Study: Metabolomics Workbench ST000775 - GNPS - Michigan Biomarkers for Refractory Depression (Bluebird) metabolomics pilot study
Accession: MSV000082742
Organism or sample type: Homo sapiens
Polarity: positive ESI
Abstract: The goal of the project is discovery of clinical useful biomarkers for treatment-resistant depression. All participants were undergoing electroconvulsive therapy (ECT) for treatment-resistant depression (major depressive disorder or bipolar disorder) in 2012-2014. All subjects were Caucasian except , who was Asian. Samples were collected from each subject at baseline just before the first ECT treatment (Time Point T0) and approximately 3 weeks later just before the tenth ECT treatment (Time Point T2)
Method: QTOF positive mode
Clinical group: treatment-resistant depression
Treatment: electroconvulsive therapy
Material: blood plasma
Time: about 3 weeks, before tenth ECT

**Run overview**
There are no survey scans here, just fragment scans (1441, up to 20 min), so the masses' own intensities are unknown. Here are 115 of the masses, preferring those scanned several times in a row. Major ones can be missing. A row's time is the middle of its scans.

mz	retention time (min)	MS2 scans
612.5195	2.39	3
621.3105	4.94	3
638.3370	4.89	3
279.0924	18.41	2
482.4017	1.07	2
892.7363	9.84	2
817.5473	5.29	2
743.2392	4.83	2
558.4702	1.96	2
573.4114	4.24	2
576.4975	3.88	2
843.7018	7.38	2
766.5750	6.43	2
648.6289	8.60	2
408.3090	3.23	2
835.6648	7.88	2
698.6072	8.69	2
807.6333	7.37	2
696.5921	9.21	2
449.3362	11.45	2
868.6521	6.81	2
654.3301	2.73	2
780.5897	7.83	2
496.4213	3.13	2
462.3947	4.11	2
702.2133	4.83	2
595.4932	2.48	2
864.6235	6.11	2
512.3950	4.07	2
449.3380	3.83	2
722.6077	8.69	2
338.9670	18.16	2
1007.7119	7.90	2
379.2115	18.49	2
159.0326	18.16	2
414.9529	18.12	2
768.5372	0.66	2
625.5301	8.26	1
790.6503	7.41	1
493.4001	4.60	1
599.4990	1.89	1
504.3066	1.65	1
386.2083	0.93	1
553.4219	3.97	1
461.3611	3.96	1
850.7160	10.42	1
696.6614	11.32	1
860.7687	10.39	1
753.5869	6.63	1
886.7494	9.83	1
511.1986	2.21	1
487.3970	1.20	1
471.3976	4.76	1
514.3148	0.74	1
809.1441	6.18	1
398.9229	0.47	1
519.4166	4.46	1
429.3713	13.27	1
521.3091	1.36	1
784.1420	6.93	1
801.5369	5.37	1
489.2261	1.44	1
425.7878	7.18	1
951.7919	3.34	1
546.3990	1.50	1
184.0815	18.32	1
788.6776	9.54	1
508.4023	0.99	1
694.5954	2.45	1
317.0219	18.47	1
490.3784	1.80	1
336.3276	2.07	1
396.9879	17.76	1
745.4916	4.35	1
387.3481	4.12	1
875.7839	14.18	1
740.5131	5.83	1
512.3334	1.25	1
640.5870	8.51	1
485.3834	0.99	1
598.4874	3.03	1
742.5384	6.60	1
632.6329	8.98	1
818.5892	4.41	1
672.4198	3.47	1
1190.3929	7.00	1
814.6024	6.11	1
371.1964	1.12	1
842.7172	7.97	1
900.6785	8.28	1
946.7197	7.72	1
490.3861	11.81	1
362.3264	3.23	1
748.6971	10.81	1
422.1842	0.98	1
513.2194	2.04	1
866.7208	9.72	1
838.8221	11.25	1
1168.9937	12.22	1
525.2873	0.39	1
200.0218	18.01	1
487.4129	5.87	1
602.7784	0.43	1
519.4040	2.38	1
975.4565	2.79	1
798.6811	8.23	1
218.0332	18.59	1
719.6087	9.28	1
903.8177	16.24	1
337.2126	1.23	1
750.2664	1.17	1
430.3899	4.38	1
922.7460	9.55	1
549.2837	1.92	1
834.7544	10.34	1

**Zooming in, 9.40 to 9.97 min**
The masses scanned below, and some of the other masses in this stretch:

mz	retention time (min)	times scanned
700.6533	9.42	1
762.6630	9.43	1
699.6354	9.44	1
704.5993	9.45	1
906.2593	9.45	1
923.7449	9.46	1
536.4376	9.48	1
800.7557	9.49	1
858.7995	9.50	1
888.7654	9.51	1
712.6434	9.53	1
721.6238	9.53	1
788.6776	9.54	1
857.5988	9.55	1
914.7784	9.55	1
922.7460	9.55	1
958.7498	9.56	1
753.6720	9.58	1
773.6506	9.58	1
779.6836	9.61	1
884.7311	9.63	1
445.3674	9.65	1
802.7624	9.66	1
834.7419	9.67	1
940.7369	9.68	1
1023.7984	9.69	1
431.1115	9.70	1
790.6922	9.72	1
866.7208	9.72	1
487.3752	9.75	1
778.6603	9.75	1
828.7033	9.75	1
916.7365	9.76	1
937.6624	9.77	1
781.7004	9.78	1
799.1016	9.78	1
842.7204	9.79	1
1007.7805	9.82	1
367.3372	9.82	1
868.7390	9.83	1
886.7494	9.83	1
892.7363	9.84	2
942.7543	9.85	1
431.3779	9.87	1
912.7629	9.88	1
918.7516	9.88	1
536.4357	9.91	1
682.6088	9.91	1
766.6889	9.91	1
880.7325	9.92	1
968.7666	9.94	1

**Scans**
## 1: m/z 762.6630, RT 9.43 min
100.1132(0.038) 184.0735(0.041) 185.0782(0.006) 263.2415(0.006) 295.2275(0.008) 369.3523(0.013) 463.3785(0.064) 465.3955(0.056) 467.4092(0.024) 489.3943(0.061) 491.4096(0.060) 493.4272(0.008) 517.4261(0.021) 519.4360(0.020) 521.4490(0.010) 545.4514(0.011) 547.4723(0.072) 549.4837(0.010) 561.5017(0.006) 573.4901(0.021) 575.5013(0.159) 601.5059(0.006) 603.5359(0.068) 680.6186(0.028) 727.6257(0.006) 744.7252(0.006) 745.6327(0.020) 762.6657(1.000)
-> Composition C47H88NO6+; not identified further.
Fragment ions:
- 295.2275: C18H31O3+
- 369.3523: C27H45+
- 463.3785: C29H51O4+
- 465.3955: C29H53O4+
- 467.4092: C29H55O4+
- 489.3943: C31H53O4+
- 491.4096: C31H55O4+
- 493.4272: C31H57O4+
- 517.4261: C33H57O4+
- 547.4723: C35H63O4+
- 573.4901: C37H65O4+
- 575.5013: C37H67O4+
- 603.5359: C39H71O4+
- 680.6186: C42H82NO5+
- 745.6327: C47H85O6+
- 762.6657: C47H88NO6+ precursor

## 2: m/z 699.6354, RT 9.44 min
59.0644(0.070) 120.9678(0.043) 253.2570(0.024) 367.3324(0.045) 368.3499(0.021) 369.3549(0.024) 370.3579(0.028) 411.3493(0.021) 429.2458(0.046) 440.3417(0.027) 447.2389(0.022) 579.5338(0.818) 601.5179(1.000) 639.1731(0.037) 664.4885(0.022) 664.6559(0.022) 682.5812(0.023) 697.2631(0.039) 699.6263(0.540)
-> Reads as inorganic or metal-containing ion.

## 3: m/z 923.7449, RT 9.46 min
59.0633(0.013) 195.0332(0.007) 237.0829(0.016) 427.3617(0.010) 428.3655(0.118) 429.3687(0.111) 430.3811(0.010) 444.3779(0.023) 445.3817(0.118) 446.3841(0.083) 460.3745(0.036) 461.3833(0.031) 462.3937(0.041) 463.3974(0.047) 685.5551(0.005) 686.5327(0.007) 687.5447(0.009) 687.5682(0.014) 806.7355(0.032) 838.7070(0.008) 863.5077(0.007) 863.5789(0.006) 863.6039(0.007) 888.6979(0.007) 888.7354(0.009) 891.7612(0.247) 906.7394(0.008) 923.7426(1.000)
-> Ion formula probably C57H99N2O7+. This ion alone may not settle the call.
Fragment ions:
- 428.3655: C29H48O2+•
- 429.3687: C24H49N2O4+
- 446.3841: C25H52NO5+
- 461.3833: C26H53O6+
- 462.3937: C29H52NO3+
- 463.3974: C33H51O+
- 687.5682: C42H75N2O5+
- 923.7426: C57H99N2O7+ precursor

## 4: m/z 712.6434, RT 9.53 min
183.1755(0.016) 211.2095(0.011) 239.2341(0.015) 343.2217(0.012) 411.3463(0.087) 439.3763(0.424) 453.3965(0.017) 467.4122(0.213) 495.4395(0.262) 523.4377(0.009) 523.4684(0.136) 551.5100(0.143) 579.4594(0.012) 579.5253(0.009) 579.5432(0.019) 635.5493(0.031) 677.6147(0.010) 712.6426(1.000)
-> triacylglycerol; TG 40:0; C43H82O6; [M+NH4]+.
Fragment ions:
- 411.3463: C25H47O4+
- 453.3965: C28H53O4+
- 467.4122: C29H55O4+
- 495.4395: C31H59O4+
- 712.6426: C43H86NO6+ precursor

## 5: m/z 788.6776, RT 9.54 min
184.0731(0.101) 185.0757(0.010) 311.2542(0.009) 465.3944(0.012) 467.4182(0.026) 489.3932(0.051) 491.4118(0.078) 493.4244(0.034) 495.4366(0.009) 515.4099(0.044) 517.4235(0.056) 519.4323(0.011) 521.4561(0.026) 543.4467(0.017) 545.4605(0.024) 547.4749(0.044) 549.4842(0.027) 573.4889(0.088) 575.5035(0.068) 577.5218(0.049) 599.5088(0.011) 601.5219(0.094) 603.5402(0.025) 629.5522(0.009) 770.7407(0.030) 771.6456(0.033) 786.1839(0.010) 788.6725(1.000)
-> Level 3: TG 46:4 | C49H86O6 | [M+NH4]+. Sum composition; the individual chains are not resolved.
Fragment ions:
- 465.3944: C29H53O4+
- 489.3932: C31H53O4+
- 491.4118: C31H55O4+
- 493.4244: C31H57O4+
- 515.4099: C33H55O4+
- 517.4235: C33H57O4+
- 519.4323: C32H57NO4+•
- 521.4561: C33H61O4+
- 545.4605: C35H61O4+
- 547.4749: C35H63O4+
- 573.4889: C37H65O4+
- 575.5035: C37H67O4+
- 577.5218: C37H69O4+
- 601.5219: C39H69O4+
- 629.5522: C41H73O4+
- 788.6725: C49H90NO6+ precursor

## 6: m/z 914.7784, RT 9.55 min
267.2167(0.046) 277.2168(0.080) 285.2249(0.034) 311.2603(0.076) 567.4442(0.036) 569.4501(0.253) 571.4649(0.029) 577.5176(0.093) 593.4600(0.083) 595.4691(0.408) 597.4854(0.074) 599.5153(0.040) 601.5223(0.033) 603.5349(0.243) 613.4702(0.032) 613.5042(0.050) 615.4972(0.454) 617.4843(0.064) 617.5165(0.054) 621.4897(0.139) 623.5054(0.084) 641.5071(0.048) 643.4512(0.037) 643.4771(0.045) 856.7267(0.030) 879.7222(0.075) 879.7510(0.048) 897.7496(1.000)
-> Composition C57H104NO7+; not identified further.

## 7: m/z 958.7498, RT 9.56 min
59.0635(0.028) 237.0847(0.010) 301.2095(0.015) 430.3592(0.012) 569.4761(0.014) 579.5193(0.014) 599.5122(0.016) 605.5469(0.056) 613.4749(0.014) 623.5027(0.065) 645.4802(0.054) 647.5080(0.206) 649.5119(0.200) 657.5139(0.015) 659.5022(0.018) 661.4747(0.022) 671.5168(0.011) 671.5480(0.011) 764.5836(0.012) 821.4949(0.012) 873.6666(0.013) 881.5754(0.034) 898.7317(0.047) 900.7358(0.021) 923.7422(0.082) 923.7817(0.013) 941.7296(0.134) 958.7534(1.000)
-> Losses from the precursor: NH3 to 941.7296, C2H4O2 to 898.7317. No confident formula. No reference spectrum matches.

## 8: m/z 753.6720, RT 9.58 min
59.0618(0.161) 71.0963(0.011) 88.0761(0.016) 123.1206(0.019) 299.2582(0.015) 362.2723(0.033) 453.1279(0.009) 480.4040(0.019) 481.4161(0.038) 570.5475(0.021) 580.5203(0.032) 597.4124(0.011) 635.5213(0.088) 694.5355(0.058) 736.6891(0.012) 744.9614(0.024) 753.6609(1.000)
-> Ion formula probably C45H89N2O6+. This ion alone may not settle the call.

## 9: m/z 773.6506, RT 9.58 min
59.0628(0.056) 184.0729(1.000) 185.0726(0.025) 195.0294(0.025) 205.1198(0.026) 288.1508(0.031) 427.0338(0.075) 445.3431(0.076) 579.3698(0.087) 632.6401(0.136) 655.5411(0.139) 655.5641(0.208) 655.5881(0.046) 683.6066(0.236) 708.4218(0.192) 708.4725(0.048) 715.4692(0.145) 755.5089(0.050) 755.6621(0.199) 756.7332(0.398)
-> sphingomyelin; SM 39:1;O2; C44H89N2O6P; [M+H]+.
Fragment ions:
- 184.0729: C5H15NO4P+
- 445.3431: C25H50O4P+
- 655.5411: C39H76O5P+

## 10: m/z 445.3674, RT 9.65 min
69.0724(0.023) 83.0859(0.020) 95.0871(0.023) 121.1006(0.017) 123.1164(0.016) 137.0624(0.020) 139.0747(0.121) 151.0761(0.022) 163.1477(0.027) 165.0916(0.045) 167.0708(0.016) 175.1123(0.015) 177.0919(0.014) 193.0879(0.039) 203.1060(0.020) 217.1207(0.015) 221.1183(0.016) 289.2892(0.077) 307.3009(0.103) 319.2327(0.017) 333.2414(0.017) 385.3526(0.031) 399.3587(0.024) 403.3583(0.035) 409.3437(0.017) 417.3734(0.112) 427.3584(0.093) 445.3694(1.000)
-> Composition C29H49O3+; not identified further.
Fragment ions:
- 83.0859: C6H11+
- 121.1006: C9H13+
- 123.1164: C9H15+
- 139.0747: C8H11O2+
- 151.0761: C9H11O2+
- 163.1477: C12H19+
- 165.0916: C10H13O2+
- 167.0708: C9H11O3+
- 175.1123: C12H15O+
- 177.0919: C11H13O2+
- 203.1060: C13H15O2+
- 221.1183: C13H17O3+
- 289.2892: C21H37+
- 307.3009: C21H39O+
- 333.2414: C21H33O3+
- 403.3583: C27H47O2+
- 417.3734: C28H49O2+
- 427.3584: C29H47O2+
- 445.3694: C29H49O3+ precursor

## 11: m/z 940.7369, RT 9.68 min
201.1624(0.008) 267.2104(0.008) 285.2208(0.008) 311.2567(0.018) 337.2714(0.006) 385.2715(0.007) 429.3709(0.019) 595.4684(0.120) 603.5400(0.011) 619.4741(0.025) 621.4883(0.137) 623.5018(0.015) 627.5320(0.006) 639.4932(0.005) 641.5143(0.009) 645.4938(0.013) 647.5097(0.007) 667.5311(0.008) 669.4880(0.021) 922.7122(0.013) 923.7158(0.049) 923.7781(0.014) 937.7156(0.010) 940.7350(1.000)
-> [M+NH4]+ of TG 58:12, C61H94O6 (rule-based lipid annotation). Only the total of carbons and double bonds is known.
Fragment ions:
- 267.2104: C20H27+
- 285.2208: C20H29O+
- 619.4741: C41H63O4+
- 621.4883: C41H65O4+
- 623.5018: C41H67O4+
- 641.5143: C41H69O5+
- 667.5311: C43H71O5+
- 669.4880: C45H65O4+
- 923.7158: C61H95O6+
- 940.7350: C61H98NO6+ precursor

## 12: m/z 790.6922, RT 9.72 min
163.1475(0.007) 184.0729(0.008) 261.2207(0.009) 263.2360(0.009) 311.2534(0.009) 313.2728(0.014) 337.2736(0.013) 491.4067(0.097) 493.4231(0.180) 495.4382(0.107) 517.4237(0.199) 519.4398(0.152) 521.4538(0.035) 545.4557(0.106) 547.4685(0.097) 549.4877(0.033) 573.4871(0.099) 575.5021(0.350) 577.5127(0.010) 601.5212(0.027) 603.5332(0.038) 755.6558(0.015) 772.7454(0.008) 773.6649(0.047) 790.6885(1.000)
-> Lipid: TG 46:3 (C49H88O6, [M+NH4]+). Only the total of carbons and double bonds is known.
Fragment ions:
- 313.2728: C19H37O3+
- 517.4237: C33H57O4+
- 519.4398: C33H59O4+
- 545.4557: C35H61O4+
- 549.4877: C35H65O4+
- 573.4871: C37H65O4+
- 575.5021: C37H67O4+
- 601.5212: C39H69O4+
- 603.5332: C39H71O4+
- 755.6558: C49H87O5+
- 773.6649: C49H89O6+
- 790.6885: C49H92NO6+ precursor

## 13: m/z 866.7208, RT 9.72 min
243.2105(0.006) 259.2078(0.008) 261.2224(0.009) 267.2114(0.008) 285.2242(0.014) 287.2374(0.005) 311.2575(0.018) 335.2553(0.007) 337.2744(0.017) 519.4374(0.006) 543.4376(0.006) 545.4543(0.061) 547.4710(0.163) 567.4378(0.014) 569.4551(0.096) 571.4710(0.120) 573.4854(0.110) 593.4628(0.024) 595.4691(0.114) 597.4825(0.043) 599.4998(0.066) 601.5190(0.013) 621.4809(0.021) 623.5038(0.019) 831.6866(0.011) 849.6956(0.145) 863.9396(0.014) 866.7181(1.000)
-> triacylglycerol; TG 52:7; C55H92O6; [M+NH4]+. Only the total of carbons and double bonds is known.
Fragment ions:
- 259.2078: C18H27O+
- 261.2224: C18H29O+
- 267.2114: C20H27+
- 311.2575: C19H35O3+
- 337.2744: C21H37O3+
- 545.4543: C35H61O4+
- 547.4710: C35H63O4+
- 569.4551: C37H61O4+
- 571.4710: C37H63O4+
- 593.4628: C35H63NO6+•
- 601.5190: C39H69O4+
- 623.5038: C41H67O4+
- 831.6866: C55H91O5+
- 849.6956: C55H93O6+
- 866.7181: C55H96NO6+ precursor

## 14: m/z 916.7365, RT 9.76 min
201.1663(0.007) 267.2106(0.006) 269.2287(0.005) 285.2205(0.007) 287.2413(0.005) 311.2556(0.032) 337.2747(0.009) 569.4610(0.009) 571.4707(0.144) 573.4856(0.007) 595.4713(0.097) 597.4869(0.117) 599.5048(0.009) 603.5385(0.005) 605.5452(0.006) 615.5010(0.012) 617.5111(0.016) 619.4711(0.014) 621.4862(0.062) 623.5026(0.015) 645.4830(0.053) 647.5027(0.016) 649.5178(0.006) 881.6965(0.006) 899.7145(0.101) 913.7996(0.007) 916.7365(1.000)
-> triacylglycerol; TG 56:10; C59H94O6; [M+NH4]+.
Fragment ions:
- 267.2106: C20H27+
- 285.2205: C20H29O+
- 337.2747: C21H37O3+
- 571.4707: C37H63O4+
- 573.4856: C37H65O4+
- 595.4713: C39H63O4+
- 597.4869: C39H65O4+
- 599.5048: C39H67O4+
- 615.5010: C39H67O5+
- 619.4711: C41H63O4+
- 621.4862: C41H65O4+
- 623.5026: C41H67O4+
- 647.5027: C43H67O4+
- 899.7145: C59H95O6+
- 916.7365: C59H98NO6+ precursor

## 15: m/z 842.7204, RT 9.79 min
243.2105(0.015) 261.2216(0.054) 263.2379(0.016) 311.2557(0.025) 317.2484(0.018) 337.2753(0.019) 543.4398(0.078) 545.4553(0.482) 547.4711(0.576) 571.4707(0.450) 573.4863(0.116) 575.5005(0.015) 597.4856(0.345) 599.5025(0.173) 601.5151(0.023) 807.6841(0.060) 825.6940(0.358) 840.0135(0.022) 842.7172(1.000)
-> triacylglycerol; TG 50:5; C53H92O6; [M+NH4]+.
Fragment ions:
- 261.2216: C18H29O+
- 543.4398: C35H59O4+
- 545.4553: C35H61O4+
- 547.4711: C35H63O4+
- 571.4707: C37H63O4+
- 573.4863: C37H65O4+
- 597.4856: C39H65O4+
- 599.5025: C39H67O4+
- 807.6841: C53H91O5+
- 825.6940: C53H93O6+
- 842.7172: C53H96NO6+ precursor

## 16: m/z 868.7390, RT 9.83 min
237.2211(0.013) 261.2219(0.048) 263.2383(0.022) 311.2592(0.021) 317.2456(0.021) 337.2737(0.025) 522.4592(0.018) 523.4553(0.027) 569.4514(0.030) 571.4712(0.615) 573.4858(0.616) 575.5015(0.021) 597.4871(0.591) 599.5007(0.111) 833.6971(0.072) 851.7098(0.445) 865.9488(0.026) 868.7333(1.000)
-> triacylglycerol; TG 52:6; C55H94O6; [M+NH4]+.
Fragment ions:
- 261.2219: C18H29O+
- 337.2737: C21H37O3+
- 523.4553: C36H59O2+
- 571.4712: C37H63O4+
- 573.4858: C37H65O4+
- 597.4871: C39H65O4+
- 851.7098: C55H95O6+
- 868.7333: C55H98NO6+ precursor

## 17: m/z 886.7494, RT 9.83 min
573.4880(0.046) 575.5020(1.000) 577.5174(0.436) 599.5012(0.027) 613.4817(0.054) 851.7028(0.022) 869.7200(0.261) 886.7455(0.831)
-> Ion formula probably C55H100NO7+.
Fragment ions:
- 573.4880: C37H65O4+
- 575.5020: C37H67O4+
- 577.5174: C37H69O4+
- 613.4817: C39H65O5+
- 869.7200: C55H97O7+
- 886.7455: C55H100NO7+ precursor

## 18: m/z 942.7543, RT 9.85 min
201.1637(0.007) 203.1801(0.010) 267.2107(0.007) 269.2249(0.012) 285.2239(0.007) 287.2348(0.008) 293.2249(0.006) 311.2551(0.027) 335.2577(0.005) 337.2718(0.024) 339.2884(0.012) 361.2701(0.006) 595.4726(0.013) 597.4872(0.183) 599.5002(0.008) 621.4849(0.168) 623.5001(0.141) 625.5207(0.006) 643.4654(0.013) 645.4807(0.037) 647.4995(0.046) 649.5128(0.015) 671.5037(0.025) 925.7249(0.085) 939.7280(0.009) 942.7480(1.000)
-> Formula only (level 4): ion C61H100NO6+; adduct uncertain.
Fragment ions:
- 203.1801: C15H23+
- 339.2884: C21H39O3+
- 595.4726: C39H63O4+
- 597.4872: C39H65O4+
- 645.4807: C42H63NO4+•
- 671.5037: C45H67O4+
- 925.7249: C61H97O6+
- 942.7480: C61H100NO6+ precursor

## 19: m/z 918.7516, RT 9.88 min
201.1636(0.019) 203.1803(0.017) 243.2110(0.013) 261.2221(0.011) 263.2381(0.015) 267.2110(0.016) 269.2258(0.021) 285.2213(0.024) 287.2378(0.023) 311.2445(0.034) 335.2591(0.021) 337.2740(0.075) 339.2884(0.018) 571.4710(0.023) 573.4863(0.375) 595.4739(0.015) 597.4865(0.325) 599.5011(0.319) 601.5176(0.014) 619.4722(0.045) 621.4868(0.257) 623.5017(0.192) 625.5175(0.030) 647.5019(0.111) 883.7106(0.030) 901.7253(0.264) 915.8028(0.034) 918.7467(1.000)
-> triacylglycerol; TG 56:9; C59H96O6; [M+NH4]+.
Fragment ions:
- 201.1636: C15H21+
- 203.1803: C15H23+
- 267.2110: C20H27+
- 269.2258: C20H29+
- 285.2213: C20H29O+
- 287.2378: C20H31O+
- 335.2591: C21H35O3+
- 337.2740: C21H37O3+
- 339.2884: C21H39O3+
- 571.4710: C37H63O4+
- 573.4863: C37H65O4+
- 595.4739: C39H63O4+
- 597.4865: C39H65O4+
- 599.5011: C39H67O4+
- 619.4722: C41H63O4+
- 621.4868: C41H65O4+
- 623.5017: C41H67O4+
- 625.5175: C41H69O4+
- 647.5019: C43H67O4+
- 901.7253: C59H97O6+
- 918.7467: C59H100NO6+ precursor

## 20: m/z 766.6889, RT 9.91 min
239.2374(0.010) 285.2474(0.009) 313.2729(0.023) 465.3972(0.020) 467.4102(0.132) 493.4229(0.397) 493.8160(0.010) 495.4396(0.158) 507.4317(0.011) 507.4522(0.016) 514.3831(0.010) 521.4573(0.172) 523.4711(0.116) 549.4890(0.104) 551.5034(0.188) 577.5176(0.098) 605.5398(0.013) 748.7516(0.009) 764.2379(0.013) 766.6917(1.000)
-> Level 3: TG 44:1 | C47H88O6 | [M+NH4]+.
Fragment ions:
- 313.2729: C19H37O3+
- 465.3972: C29H53O4+
- 467.4102: C29H55O4+
- 495.4396: C31H59O4+
- 521.4573: C33H61O4+
- 523.4711: C33H63O4+
- 549.4890: C35H65O4+
- 551.5034: C35H67O4+
- 577.5176: C37H69O4+
- 766.6917: C47H92NO6+ precursor

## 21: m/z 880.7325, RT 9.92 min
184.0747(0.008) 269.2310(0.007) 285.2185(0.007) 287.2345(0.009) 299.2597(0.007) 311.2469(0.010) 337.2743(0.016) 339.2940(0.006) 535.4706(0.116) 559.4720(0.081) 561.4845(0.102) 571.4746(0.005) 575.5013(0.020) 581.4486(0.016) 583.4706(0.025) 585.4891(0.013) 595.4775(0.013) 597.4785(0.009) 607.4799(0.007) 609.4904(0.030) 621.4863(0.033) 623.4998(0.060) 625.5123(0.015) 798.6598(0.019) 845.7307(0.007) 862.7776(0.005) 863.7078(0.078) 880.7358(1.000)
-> Ion C56H98NO6+, likely [M+NH4]+ of C56H94O6; structure open.
Fragment ions:
- 299.2597: C18H35O3+
- 337.2743: C21H37O3+
- 535.4706: C34H63O4+
- 559.4720: C36H63O4+
- 571.4746: C37H63O4+
- 575.5013: C37H67O4+
- 581.4486: C37H59NO4+•
- 583.4706: C38H63O4+
- 585.4891: C38H65O4+
- 609.4904: C40H65O4+
- 621.4863: C41H65O4+
- 798.6598: C50H88NO6+
- 880.7358: C56H98NO6+ precursor

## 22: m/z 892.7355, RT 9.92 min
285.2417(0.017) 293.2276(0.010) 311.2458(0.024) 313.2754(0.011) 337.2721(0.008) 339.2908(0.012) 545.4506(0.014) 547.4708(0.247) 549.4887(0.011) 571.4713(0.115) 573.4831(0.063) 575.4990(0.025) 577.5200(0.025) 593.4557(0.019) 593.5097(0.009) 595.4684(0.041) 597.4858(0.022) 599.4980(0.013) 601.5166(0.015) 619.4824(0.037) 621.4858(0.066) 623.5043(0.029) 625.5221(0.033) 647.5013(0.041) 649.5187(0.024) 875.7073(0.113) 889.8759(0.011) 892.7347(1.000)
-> Composition C57H98NO6+; not identified further.
Fragment ions:
- 285.2417: C17H33O3+
- 313.2754: C19H37O3+
- 339.2908: C21H39O3+
- 547.4708: C35H63O4+
- 549.4887: C35H65O4+
- 571.4713: C37H63O4+
- 577.5200: C37H69O4+
- 593.4557: C39H61O4+
- 597.4858: C39H65O4+
- 619.4824: C37H65NO6+•
- 621.4858: C41H65O4+
- 623.5043: C41H67O4+
- 625.5221: C41H69O4+
- 647.5013: C43H67O4+
- 649.5187: C43H69O4+
- 892.7347: C57H98NO6+ precursor

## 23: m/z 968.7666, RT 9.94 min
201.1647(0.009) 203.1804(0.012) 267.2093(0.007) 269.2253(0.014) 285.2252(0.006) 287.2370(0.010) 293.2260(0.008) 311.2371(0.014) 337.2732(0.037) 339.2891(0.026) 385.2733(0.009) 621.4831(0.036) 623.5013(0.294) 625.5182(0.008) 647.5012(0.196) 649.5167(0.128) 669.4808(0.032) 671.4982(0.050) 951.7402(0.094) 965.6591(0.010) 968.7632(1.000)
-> Level 3: TG 60:12 | C63H98O6 | [M+NH4]+.
Fragment ions:
- 203.1804: C15H23+
- 311.2371: C22H31O+
- 337.2732: C21H37O3+
- 339.2891: C21H39O3+
- 623.5013: C41H67O4+
- 647.5012: C43H67O4+
- 649.5167: C43H69O4+
- 669.4808: C44H63NO4+•
- 951.7402: C63H99O6+
- 968.7632: C63H102NO6+ precursor

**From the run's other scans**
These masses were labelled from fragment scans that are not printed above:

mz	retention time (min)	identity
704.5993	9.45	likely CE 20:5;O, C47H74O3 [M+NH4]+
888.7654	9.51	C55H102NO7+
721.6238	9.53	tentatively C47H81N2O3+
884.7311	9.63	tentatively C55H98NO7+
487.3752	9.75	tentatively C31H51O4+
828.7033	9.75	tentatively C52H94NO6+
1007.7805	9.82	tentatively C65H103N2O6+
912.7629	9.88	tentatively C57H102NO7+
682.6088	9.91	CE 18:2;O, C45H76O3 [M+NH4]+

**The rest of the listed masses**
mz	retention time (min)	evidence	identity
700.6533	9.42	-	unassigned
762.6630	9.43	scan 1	C47H88NO6+
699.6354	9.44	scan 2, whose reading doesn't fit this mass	unassigned
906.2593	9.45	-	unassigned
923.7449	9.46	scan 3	tentatively C57H99N2O7+
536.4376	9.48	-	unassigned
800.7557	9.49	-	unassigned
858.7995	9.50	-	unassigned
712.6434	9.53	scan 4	TG 40:0, C43H82O6 [M+NH4]+
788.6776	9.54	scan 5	TG 46:4, C49H86O6 [M+NH4]+
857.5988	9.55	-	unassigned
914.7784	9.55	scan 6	probably C57H104NO7+
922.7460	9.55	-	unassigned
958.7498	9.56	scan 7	unassigned
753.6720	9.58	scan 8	tentatively C45H89N2O6+
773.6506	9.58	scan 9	SM 39:1;O2, C44H89N2O6P [M+H]+
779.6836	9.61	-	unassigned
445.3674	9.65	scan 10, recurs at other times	C29H49O3+ (perhaps background, or a peak's tail)
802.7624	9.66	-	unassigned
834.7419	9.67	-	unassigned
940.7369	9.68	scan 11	TG 58:12, C61H94O6 [M+NH4]+
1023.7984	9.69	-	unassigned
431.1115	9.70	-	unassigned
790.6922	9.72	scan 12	TG 46:3, C49H88O6 [M+NH4]+
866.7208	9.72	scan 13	TG 52:7, C55H92O6 [M+NH4]+
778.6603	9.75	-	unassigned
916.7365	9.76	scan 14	TG 56:10, C59H94O6 [M+NH4]+
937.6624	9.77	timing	probably [M+K]+ of the molecule that gives 916.7365 (TG 56:10)
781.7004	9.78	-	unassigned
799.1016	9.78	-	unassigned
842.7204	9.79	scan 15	TG 50:5, C53H92O6 [M+NH4]+
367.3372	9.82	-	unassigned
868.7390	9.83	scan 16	TG 52:6, C55H94O6 [M+NH4]+
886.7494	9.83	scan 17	tentatively C55H100NO7+
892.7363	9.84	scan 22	C57H98NO6+
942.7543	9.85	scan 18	C61H100NO6+
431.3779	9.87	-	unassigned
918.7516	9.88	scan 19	TG 56:9, C59H96O6 [M+NH4]+
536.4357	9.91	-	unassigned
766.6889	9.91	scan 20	TG 44:1, C47H88O6 [M+NH4]+
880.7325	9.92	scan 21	probably C56H94O6 [M+NH4]+
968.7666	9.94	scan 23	TG 60:12, C63H98O6 [M+NH4]+

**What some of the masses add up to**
- At 9.76 min, 2 masses probably come from one molecule, TG 56:10 (C59H94O6): 916.7365 [M+NH4]+ and 937.6624 [M+K]+.